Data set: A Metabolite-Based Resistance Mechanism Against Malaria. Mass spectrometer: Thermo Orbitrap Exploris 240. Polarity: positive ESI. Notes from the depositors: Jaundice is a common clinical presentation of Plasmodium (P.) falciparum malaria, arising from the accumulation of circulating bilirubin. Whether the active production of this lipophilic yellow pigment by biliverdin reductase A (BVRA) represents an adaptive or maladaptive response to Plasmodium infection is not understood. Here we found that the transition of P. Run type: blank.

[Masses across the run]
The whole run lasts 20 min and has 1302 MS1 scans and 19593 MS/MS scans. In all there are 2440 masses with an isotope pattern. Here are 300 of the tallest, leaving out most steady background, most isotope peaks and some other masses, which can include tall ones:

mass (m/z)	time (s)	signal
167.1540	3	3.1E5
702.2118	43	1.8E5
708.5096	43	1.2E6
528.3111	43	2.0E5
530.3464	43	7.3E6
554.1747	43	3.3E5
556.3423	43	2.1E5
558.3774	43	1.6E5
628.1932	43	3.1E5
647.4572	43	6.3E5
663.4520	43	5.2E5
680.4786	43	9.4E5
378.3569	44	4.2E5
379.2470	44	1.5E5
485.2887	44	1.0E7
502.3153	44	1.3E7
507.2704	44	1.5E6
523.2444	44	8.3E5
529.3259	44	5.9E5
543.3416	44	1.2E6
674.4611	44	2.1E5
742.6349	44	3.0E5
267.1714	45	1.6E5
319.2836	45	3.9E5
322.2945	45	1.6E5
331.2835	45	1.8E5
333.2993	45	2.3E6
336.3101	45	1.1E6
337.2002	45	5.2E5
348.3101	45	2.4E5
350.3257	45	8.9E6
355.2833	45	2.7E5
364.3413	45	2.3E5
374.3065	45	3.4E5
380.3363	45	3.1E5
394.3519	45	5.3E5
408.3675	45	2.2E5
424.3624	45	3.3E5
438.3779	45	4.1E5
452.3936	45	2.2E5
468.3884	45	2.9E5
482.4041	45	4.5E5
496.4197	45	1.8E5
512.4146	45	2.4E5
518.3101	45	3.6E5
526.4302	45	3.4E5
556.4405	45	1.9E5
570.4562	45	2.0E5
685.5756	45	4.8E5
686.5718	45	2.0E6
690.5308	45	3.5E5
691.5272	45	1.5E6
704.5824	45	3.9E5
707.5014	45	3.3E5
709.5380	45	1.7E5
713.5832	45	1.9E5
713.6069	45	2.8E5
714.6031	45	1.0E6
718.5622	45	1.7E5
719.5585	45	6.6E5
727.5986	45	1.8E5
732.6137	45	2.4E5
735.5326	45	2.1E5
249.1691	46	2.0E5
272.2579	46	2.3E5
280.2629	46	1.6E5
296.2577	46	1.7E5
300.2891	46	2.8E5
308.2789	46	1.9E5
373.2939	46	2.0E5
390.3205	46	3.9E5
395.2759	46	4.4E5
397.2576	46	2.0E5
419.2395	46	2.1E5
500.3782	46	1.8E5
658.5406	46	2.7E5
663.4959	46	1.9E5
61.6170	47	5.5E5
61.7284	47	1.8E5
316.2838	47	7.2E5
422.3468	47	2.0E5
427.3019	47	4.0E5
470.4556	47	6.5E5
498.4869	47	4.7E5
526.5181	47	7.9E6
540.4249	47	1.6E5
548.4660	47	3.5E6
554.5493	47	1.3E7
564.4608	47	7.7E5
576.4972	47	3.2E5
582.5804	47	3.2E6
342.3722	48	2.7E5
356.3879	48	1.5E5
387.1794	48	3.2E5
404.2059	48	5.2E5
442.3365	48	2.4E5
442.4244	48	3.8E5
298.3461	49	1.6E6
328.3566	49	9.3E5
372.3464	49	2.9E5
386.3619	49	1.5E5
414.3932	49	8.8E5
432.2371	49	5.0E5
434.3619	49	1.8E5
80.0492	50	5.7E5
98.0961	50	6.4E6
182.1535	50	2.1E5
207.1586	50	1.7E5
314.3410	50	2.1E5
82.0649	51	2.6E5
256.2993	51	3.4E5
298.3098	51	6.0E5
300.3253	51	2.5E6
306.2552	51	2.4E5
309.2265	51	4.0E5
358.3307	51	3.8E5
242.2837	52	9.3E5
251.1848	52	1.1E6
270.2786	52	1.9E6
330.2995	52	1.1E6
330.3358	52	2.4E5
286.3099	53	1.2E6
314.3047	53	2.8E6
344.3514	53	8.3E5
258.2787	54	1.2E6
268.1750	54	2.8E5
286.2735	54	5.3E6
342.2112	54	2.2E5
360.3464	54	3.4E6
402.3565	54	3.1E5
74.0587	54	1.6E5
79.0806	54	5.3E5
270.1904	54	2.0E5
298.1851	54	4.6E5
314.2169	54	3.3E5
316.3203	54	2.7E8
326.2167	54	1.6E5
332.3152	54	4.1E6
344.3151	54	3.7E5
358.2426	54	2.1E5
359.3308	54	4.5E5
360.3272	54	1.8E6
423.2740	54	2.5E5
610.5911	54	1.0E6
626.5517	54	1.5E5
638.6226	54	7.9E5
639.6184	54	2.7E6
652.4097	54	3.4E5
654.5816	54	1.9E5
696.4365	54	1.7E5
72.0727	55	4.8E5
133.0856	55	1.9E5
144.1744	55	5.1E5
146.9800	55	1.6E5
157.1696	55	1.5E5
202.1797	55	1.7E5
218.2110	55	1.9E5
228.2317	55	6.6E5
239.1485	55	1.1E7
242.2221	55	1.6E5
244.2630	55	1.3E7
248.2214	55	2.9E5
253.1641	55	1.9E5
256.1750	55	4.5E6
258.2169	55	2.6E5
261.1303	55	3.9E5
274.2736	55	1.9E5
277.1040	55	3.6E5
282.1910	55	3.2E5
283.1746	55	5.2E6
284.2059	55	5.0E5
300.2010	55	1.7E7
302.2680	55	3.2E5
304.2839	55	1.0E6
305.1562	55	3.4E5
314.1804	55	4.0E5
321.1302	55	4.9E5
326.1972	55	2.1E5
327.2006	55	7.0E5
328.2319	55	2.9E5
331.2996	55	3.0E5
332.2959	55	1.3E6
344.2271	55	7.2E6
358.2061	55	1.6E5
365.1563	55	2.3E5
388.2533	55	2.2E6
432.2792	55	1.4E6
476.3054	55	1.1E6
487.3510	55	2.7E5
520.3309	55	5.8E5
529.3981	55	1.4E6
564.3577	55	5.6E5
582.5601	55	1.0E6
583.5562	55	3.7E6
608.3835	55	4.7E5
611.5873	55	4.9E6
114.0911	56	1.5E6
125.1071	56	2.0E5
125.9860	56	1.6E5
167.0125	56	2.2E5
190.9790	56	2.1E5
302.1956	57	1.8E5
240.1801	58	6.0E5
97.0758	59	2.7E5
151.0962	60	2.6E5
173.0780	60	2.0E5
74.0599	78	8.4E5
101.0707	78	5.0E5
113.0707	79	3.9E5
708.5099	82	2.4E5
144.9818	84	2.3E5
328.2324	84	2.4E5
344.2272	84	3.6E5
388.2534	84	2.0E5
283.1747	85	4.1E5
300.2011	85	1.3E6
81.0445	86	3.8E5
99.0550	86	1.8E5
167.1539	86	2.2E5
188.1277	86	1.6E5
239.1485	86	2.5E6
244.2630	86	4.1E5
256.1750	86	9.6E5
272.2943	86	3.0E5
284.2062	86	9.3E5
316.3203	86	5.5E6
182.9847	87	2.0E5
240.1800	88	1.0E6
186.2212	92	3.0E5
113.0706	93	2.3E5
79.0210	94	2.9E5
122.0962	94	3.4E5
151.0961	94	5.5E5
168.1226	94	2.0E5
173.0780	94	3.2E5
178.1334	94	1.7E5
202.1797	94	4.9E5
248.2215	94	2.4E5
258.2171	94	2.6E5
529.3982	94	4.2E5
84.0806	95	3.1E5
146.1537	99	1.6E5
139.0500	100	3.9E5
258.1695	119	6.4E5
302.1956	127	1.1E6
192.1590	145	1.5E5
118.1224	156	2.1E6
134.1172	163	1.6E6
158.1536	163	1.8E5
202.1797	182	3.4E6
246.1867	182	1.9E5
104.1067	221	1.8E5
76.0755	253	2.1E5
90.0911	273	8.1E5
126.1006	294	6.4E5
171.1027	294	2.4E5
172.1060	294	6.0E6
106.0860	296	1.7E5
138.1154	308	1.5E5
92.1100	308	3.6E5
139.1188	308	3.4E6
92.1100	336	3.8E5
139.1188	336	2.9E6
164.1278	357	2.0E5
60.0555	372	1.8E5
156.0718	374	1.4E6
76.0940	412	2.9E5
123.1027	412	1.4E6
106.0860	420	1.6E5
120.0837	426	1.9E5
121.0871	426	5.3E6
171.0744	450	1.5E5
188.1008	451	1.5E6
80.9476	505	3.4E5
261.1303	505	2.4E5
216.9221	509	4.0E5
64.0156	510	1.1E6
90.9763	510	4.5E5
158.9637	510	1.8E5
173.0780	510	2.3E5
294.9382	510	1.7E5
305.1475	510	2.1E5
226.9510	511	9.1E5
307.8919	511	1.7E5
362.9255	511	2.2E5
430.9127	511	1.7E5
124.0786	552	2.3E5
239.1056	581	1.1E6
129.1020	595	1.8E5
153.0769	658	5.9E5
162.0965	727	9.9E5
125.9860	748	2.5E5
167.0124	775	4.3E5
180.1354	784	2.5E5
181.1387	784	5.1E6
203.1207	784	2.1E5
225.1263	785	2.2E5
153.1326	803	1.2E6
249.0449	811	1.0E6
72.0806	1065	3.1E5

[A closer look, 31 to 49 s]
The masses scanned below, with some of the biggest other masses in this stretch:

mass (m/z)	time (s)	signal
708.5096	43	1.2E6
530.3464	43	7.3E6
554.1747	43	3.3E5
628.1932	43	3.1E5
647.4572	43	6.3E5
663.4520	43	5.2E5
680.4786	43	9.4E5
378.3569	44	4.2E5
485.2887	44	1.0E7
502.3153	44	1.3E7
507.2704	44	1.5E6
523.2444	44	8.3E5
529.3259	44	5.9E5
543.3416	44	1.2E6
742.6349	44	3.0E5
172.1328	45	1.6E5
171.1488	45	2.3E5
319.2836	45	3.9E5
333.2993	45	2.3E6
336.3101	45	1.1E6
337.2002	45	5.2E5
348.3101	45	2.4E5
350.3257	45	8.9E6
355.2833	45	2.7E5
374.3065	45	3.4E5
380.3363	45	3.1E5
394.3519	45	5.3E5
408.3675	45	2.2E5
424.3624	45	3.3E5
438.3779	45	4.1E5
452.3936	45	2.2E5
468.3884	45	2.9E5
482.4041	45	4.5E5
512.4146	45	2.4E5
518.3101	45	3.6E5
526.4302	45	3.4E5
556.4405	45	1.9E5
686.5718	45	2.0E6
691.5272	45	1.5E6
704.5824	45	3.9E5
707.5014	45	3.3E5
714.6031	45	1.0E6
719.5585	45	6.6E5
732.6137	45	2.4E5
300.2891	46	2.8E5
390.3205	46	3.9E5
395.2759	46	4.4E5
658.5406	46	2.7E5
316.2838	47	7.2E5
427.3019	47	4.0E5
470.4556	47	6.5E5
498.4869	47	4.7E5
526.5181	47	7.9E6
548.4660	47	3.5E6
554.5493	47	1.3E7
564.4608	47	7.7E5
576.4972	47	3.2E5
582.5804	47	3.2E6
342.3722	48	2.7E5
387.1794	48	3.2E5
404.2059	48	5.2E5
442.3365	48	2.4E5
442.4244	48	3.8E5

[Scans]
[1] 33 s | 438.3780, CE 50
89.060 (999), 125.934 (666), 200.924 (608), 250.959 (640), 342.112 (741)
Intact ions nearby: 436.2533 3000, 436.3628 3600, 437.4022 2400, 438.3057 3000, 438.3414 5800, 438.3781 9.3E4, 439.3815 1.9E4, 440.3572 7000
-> Ion formula probably C23H52NO6+. This scan alone may not settle the call. Much of the strong signal is not assigned to this ion.

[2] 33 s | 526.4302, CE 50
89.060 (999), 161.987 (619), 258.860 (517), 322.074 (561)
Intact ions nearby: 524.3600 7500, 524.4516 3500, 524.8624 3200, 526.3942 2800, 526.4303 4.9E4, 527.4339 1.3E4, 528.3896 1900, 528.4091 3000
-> Ion formula probably C27H60NO8+. This scan alone may not settle the call. Much of the strong signal is not assigned to this ion.

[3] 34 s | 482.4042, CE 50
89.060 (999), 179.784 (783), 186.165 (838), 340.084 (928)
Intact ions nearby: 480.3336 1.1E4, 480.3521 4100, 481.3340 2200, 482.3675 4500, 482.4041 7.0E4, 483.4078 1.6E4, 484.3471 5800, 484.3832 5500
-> Ion formula C25H56NO7+; adduct and structure open. This scan alone may not settle the call. Much of the strong signal is not assigned to this ion.

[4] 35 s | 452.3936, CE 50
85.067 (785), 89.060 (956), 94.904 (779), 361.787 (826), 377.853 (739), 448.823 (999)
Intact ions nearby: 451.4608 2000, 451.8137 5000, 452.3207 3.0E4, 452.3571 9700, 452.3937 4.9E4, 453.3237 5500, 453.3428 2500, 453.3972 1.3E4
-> Ion formula probably C24H54NO6+. This scan alone may not settle the call. Much of the strong signal is not assigned to this ion.

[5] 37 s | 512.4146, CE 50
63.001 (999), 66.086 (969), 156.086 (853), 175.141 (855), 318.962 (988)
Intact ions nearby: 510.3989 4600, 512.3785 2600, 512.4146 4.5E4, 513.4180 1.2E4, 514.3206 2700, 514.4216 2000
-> Ion formula probably C26H58NO8+. This scan alone may not settle the call. Much of the strong signal is not assigned to this ion.

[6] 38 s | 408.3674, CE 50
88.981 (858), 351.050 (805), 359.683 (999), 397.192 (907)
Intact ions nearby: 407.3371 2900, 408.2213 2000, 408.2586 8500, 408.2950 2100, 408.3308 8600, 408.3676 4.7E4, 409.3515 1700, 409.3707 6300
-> Ion formula probably C22H50NO5+. This scan alone may not settle the call. Much of the strong signal is not assigned to this ion.

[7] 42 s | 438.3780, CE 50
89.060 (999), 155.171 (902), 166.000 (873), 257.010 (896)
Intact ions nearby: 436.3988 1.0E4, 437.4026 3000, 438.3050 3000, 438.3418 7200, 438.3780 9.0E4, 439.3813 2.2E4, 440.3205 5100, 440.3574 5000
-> Ion formula C23H52NO6+; adduct and structure open. This scan alone may not settle the call. Much of the strong signal is not assigned to this ion.

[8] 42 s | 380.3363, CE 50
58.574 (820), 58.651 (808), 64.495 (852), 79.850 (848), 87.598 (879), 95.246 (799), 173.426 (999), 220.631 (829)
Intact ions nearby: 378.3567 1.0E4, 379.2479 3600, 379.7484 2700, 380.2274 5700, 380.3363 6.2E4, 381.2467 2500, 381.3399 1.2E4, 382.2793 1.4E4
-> Ion formula probably C20H46NO5+. This scan alone may not settle the call. Much of the strong signal is not assigned to this ion.

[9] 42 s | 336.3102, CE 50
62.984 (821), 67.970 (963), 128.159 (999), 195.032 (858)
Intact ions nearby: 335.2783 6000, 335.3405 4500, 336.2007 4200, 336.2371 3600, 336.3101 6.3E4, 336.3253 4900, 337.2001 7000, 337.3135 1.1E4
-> Ion formula C18H42NO4+; adduct and structure open. This ion alone may not settle the call. Much of the strong signal is not assigned to this ion.

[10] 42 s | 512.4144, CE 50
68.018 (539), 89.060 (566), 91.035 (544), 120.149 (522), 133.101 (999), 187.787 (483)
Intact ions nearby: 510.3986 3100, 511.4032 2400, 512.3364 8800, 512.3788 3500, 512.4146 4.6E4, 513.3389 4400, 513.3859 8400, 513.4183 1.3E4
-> Ion formula C26H58NO8+; adduct and structure open. This scan alone may not settle the call. Much of the strong signal is not assigned to this ion.

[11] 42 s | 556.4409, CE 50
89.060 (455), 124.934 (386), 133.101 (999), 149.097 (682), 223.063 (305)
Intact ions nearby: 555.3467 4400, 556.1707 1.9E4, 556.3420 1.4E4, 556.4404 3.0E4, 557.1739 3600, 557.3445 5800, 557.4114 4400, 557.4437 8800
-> Likely formula C28H58O9 ([M+NH4]+, ion C28H62NO9+). This scan alone may not settle the call. (p = 0.81) The spectrum may be mixed.
Peaks: m/z 89.060 C4H9O2+; m/z 133.101 C10H13+; m/z 149.097 C10H13O+
Chance of each structure for C28H58O9 [M+NH4]+: Octaethylene glycol monododecyl ether, CCCCCCCCCCCCOCCOCCOCCOCCOCCOCCOCCOCCO, p=0.40; not listed, p=0.60

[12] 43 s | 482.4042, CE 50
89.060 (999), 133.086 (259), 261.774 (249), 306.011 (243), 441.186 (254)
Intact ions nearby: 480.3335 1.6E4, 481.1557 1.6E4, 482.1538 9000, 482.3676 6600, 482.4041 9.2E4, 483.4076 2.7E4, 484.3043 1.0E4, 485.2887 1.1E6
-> Likely formula C25H52O7 ([M+NH4]+, ion C25H56NO7+). (p = 0.90). Class: Organooxygen compounds. This scan alone may not settle the call.
Chance of each structure for C25H52O7 [M+NH4]+: CCCCCCCCCCCCCOCCOCCOCCOCCOCCOCCO, p=0.44; CC(C)CCCCCCCCCCOCCOCCOCCOCCOCCOCCO, p=0.05; not listed, p=0.51

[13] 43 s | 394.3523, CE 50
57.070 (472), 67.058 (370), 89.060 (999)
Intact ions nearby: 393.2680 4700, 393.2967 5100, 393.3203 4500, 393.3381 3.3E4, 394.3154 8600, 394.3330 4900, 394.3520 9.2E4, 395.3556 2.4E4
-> Ion formula C21H48NO5+; adduct and structure open. This ion alone may not settle the call. (p = 0.90).
Peaks: m/z 57.070 C4H9+

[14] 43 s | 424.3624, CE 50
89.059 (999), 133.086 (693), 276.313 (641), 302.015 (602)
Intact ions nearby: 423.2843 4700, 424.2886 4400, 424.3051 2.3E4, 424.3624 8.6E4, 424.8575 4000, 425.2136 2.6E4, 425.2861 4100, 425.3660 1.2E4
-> [M+NH4]+ of C22H46O6; a weak lead is Laureth-5, CCCCCCCCCCCCOCCOCCOCCOCCOCCO or something close to it. (p = 0.60).
Chance of each structure for C22H46O6 [M+NH4]+: Laureth-5, CCCCCCCCCCCCOCCOCCOCCOCCOCCO, p=0.18; not listed, p=0.82

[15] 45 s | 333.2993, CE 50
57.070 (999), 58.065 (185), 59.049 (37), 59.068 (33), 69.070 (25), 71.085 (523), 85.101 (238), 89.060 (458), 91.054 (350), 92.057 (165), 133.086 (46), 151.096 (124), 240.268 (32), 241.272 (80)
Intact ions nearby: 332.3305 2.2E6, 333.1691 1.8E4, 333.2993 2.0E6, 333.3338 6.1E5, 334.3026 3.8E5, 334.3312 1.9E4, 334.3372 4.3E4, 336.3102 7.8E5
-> [M+H]+ of C19H40O4; a weak lead is 2-[2-(2-tridecoxyethoxy)ethoxy]ethanol, CCCCCCCCCCCCCOCCOCCOCCO or something close to it. (p = 0.57). Class: Organooxygen compounds.
Peaks: m/z 57.070 C4H9+; m/z 71.085 C5H11+; m/z 85.101 C6H13+; m/z 91.054 C7H7+; m/z 151.096 C6H15O4+

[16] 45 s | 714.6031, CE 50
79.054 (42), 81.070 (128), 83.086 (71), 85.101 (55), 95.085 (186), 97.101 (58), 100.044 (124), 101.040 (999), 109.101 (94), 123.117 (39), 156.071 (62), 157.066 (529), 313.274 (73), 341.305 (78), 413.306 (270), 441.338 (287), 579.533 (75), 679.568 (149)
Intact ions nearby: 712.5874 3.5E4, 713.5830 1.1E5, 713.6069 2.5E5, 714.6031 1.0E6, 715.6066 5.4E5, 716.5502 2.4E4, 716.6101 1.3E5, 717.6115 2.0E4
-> diacylglycerol; DG 42:6; C45H76O5; [M+NH4]+.
Peaks: m/z 79.054 C6H7+; m/z 81.070 C6H9+; m/z 83.086 C6H11+; m/z 85.101 C6H13+; m/z 95.085 C7H11+; m/z 97.101 C7H13+; m/z 109.101 C8H13+; m/z 313.274 C19H37O3+; m/z 341.305 C21H41O3+; m/z 579.533 C37H71O4+

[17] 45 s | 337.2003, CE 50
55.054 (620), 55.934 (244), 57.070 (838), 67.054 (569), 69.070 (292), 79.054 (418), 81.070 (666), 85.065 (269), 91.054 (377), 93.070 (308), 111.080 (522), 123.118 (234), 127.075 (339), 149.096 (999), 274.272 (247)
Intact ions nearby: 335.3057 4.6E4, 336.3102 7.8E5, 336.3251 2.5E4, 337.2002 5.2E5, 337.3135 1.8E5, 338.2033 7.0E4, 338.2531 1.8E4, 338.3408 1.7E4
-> Ion formula probably C19H29O5+. (p = 0.58).
Peaks: m/z 55.054 C4H7+; m/z 57.070 C4H9+; m/z 67.054 C5H7+; m/z 69.070 C5H9+; m/z 79.054 C6H7+; m/z 81.070 C6H9+; m/z 85.065 C5H9O+; m/z 91.054 C7H7+; m/z 93.070 C7H9+; m/z 111.080 C7H11O+; m/z 127.075 C7H11O2+; m/z 149.096 C10H13O+

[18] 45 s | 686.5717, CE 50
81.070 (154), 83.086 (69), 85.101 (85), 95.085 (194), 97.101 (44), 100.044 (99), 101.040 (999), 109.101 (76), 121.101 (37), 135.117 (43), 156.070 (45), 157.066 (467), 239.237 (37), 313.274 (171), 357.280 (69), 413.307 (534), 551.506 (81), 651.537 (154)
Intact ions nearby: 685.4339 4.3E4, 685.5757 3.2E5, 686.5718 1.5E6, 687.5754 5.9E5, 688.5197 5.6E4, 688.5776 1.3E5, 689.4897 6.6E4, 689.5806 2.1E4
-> DG 16:0_24:6, C43H72O5, [M+NH4]+; diacylglycerol by its class-specific fragments.
Peaks: m/z 81.070 C6H9+; m/z 83.086 C6H11+; m/z 85.101 C6H13+; m/z 95.085 C7H11+; m/z 97.101 C7H13+; m/z 109.101 C8H13+; m/z 135.117 C10H15+; m/z 313.274 C19H37O3+

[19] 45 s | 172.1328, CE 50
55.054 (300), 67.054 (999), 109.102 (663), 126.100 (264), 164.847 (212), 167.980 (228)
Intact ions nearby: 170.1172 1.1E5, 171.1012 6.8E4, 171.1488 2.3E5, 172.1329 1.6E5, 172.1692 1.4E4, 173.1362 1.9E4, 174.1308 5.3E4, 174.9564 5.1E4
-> Ion formula C9H18NO2+; adduct and structure open. (p = 1.00).
Peaks: m/z 55.054 C4H7+; m/z 67.054 C5H7+; m/z 109.102 C8H13+

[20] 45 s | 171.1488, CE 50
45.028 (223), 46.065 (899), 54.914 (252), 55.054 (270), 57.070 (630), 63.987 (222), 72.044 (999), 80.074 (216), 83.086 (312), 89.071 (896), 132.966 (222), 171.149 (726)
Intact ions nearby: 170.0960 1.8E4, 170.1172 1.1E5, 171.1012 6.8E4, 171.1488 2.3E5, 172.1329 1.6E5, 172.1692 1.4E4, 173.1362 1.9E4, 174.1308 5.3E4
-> [M+H]+ of C9H18N2O, probably 3-Cyclohexyl-1,1-dimethylurea, CN(C)C(=O)NC1CCCCC1. (p = 0.88). Class: Organic carbonic acids and derivatives.
Peaks: m/z 46.065 C2H8N+; m/z 55.054 C4H7+; m/z 57.070 C4H9+; m/z 72.044 C3H6NO+; m/z 83.086 C6H11+ (piece *C1CCCCC1); m/z 89.071 C3H9N2O+; m/z 171.149 C9H19N2O+ (precursor)
Chance of each structure for C9H18N2O [M+H]+: 3-Cyclohexyl-1,1-dimethylurea, CN(C)C(=O)NC1CCCCC1, p=0.88; not listed, p=0.12

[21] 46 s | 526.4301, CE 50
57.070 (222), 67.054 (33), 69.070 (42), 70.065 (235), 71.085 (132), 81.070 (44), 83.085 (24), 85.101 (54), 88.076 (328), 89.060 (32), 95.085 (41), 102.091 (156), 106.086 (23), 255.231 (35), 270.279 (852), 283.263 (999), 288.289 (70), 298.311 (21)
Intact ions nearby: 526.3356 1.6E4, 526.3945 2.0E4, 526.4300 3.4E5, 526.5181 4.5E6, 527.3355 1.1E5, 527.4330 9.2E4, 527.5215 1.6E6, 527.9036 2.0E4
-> Ion formula probably C27H60NO8+. (p = 0.70) The spectrum may be mixed.
Peaks: m/z 57.070 C4H9+; m/z 69.070 C5H9+; m/z 71.085 C5H11+; m/z 81.070 C6H9+; m/z 85.101 C6H13+; m/z 95.085 C7H11+; m/z 270.279 C17H36NO+; m/z 283.263 C18H35O2+; m/z 288.289 C17H38NO2+

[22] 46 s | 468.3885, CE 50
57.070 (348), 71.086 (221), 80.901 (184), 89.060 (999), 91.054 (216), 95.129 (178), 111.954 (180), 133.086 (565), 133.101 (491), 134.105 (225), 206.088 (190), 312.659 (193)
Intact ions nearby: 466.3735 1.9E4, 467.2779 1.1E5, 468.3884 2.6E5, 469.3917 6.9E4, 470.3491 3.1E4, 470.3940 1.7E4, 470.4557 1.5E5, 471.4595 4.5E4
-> [M+NH4]+ of C24H50O7; a weak lead is Hexaethylene glycol monododecyl ether, CCCCCCCCCCCCOCCOCCOCCOCCOCCOCCO or something close to it. This scan alone may not settle the call. (p = 0.51).
Peaks: m/z 57.070 C4H9+; m/z 71.086 C5H11+; m/z 91.054 C7H7+; m/z 133.101 C10H13+

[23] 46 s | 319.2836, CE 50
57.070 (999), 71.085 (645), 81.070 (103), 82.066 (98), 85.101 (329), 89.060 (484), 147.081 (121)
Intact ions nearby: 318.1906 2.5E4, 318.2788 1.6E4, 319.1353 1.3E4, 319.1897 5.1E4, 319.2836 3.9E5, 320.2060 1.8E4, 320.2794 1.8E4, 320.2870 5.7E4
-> [M+H]+ of C18H38O4; probably Triethylene Glycol Monododecyl Ether, CCCCCCCCCCCCOCCOCCOCCO or a near isomer. (p = 0.73). Class: Organooxygen compounds.
Peaks: m/z 57.070 C4H9+; m/z 71.085 C5H11+; m/z 81.070 C6H9+; m/z 85.101 C6H13+

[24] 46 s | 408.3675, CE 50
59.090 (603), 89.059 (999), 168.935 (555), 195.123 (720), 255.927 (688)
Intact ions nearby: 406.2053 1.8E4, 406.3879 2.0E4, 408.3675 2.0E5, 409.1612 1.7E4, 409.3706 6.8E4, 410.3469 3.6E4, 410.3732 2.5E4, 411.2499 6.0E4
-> Ion formula probably C22H50NO5+. This scan alone may not settle the call. Much of the strong signal is not assigned to this ion.

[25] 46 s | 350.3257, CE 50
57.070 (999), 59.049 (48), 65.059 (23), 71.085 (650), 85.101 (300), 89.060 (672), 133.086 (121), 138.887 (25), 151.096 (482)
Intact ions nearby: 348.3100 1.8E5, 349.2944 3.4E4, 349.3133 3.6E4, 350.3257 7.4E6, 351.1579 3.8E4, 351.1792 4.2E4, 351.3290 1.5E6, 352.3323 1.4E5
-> [M+NH4]+ of C19H40O4; a weak lead is 2-[2-(2-tridecoxyethoxy)ethoxy]ethanol, CCCCCCCCCCCCCOCCOCCOCCO or something close to it. (p = 0.57). Class: Organooxygen compounds.
Peaks: m/z 57.070 C4H9+; m/z 59.049 C3H7O+; m/z 71.085 C5H11+; m/z 85.101 C6H13+; m/z 151.096 C6H15O4+

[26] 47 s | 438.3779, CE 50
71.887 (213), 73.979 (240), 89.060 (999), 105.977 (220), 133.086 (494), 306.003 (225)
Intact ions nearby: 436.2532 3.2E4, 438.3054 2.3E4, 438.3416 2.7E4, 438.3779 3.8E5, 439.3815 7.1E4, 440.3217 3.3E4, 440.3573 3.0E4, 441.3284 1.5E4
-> Likely formula C23H48O6 ([M+NH4]+, ion C23H52NO6+). (p = 0.92) Class: Organooxygen compounds. This scan alone may not settle the call.

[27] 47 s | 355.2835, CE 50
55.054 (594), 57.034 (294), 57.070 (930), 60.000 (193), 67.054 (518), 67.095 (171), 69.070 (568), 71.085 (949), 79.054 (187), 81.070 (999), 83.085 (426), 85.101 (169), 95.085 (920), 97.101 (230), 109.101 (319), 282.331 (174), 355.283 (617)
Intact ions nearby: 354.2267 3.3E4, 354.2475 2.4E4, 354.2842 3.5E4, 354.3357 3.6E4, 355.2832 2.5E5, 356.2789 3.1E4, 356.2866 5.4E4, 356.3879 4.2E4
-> Ion formula C21H39O4+; adduct and structure open. (p = 1.00).
Peaks: m/z 55.054 C4H7+; m/z 57.034 C3H5O+; m/z 57.070 C4H9+; m/z 67.054 C5H7+; m/z 69.070 C5H9+; m/z 71.085 C5H11+; m/z 79.054 C6H7+; m/z 81.070 C6H9+; m/z 83.085 C6H11+; m/z 85.101 C6H13+; m/z 95.085 C7H11+; m/z 97.101 C7H13+; m/z 109.101 C8H13+; m/z 355.283 C21H39O4+ (precursor)

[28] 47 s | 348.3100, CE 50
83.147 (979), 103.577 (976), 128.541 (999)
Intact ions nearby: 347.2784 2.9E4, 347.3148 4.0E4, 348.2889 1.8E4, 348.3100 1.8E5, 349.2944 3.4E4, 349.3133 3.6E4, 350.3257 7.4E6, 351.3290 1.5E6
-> Ion formula probably C19H42NO4+. This scan alone may not settle the call. Much of the strong signal is not assigned to this ion.

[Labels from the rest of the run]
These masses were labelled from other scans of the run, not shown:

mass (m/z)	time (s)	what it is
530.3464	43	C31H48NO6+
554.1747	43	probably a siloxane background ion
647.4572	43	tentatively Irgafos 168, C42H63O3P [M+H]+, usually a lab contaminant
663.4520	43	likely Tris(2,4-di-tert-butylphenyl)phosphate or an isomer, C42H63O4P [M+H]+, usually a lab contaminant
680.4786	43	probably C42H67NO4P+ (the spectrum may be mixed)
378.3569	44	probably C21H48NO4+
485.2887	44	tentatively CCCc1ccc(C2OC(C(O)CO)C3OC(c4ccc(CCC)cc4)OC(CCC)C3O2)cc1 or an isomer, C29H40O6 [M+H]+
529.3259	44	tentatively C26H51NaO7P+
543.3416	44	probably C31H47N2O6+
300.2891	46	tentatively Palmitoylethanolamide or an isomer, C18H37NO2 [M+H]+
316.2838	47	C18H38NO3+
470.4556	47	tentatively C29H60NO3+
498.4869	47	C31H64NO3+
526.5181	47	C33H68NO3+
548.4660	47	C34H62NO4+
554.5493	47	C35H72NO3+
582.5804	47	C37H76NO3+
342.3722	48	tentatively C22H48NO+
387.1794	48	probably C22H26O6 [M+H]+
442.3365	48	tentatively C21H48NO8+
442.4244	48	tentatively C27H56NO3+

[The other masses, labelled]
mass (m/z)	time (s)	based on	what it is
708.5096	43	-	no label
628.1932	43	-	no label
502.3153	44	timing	probably [M+NH4]+ of the molecule that gives 485.2887 (C29H40O6)
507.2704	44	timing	probably [M+Na]+ of the molecule that gives 485.2887 (C29H40O6)
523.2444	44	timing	probably [M+K]+ of the molecule that gives 485.2887 (C29H40O6)
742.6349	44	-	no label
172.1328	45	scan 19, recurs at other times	C9H18NO2+ (perhaps background, or a peak's tail)
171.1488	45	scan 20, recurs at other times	likely 3-Cyclohexyl-1,1-dimethylurea, C9H18N2O [M+H]+ (perhaps background, or a peak's tail)
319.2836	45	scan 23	likely Triethylene Glycol Monododecyl Ether or an isomer, C18H38O4 [M+H]+, usually a lab contaminant
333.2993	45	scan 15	tentatively 2-[2-(2-tridecoxyethoxy)ethoxy]ethanol or an isomer, C19H40O4 [M+H]+, usually a lab contaminant
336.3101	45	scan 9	probably C18H42NO4+ (the spectrum may be mixed), in a PEG-type series, so probably a contaminant
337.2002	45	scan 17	tentatively C19H29O5+
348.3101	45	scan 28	tentatively C19H42NO4+ (the spectrum may be mixed)
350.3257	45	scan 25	tentatively 2-[2-(2-tridecoxyethoxy)ethoxy]ethanol or an isomer, C19H40O4 [M+NH4]+, usually a lab contaminant
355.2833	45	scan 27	C21H39O4+
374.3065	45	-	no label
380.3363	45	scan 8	tentatively C20H46NO5+ (the spectrum may be mixed), in a PEG-type series, so probably a contaminant
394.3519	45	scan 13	probably C21H48NO5+, in a PEG-type series, so probably a contaminant
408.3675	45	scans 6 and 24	tentatively C22H50NO5+ (the spectrum may be mixed), in a PEG-type series, so probably a contaminant
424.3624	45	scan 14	tentatively Laureth-5 or an isomer, C22H46O6 [M+NH4]+, usually a lab contaminant
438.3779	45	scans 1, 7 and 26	probably C23H48O6 [M+NH4]+, in a PEG-type series, so probably a contaminant
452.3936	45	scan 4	tentatively C24H54NO6+ (the spectrum may be mixed), in a PEG-type series, so probably a contaminant
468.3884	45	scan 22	tentatively Hexaethylene glycol monododecyl ether or an isomer, C24H50O7 [M+NH4]+, usually a lab contaminant
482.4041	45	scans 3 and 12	probably C25H52O7 [M+NH4]+, in a PEG-type series, so probably a contaminant
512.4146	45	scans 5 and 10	tentatively C26H58NO8+ (the spectrum may be mixed), in a PEG-type series, so probably a contaminant
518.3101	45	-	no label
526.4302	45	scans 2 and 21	tentatively C27H60NO8+ (the spectrum may be mixed), in a PEG-type series, so probably a contaminant
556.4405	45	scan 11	probably C28H58O9 [M+NH4]+ (the spectrum may be mixed), in a PEG-type series, so probably a contaminant
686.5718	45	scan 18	DG 16:0_24:6, C43H72O5 [M+NH4]+
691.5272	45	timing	probably [M+Na]+ of the molecule that gives 686.5718 (DG 16:0_24:6)
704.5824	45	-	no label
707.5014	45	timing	probably [M+K]+ of the molecule that gives 686.5718 (DG 16:0_24:6)
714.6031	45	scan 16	DG 42:6, C45H76O5 [M+NH4]+
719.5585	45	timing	probably [M+Na]+ of the molecule that gives 714.6031 (DG 42:6)
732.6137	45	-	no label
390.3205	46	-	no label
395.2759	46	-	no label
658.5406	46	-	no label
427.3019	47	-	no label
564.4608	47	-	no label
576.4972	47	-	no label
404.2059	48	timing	probably [M+NH4]+ of the molecule that gives 387.1794 (C22H26O6)

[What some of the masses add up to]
- At 44 s, 4 masses probably come from one molecule, tentatively CCCc1ccc(C2OC(C(O)CO)C3OC(c4ccc(CCC)cc4)OC(CCC)C3O2)cc1 or an isomer (C29H40O6): 485.2887 [M+H]+, 507.2704 [M+Na]+, 502.3153 [M+NH4]+ and 523.2444 [M+K]+.
- At 45 s, 3 masses probably come from one molecule, DG 16:0_24:6 (C43H72O5): 686.5718 [M+NH4]+, 691.5272 [M+Na]+ and 707.5014 [M+K]+.
- At 45 s, 2 masses probably come from one molecule, DG 42:6 (C45H76O5): 714.6031 [M+NH4]+ and 719.5585 [M+Na]+.
- At 48 s, 2 masses probably come from one molecule, C22H26O6: 387.1794 [M+H]+ and 404.2059 [M+NH4]+.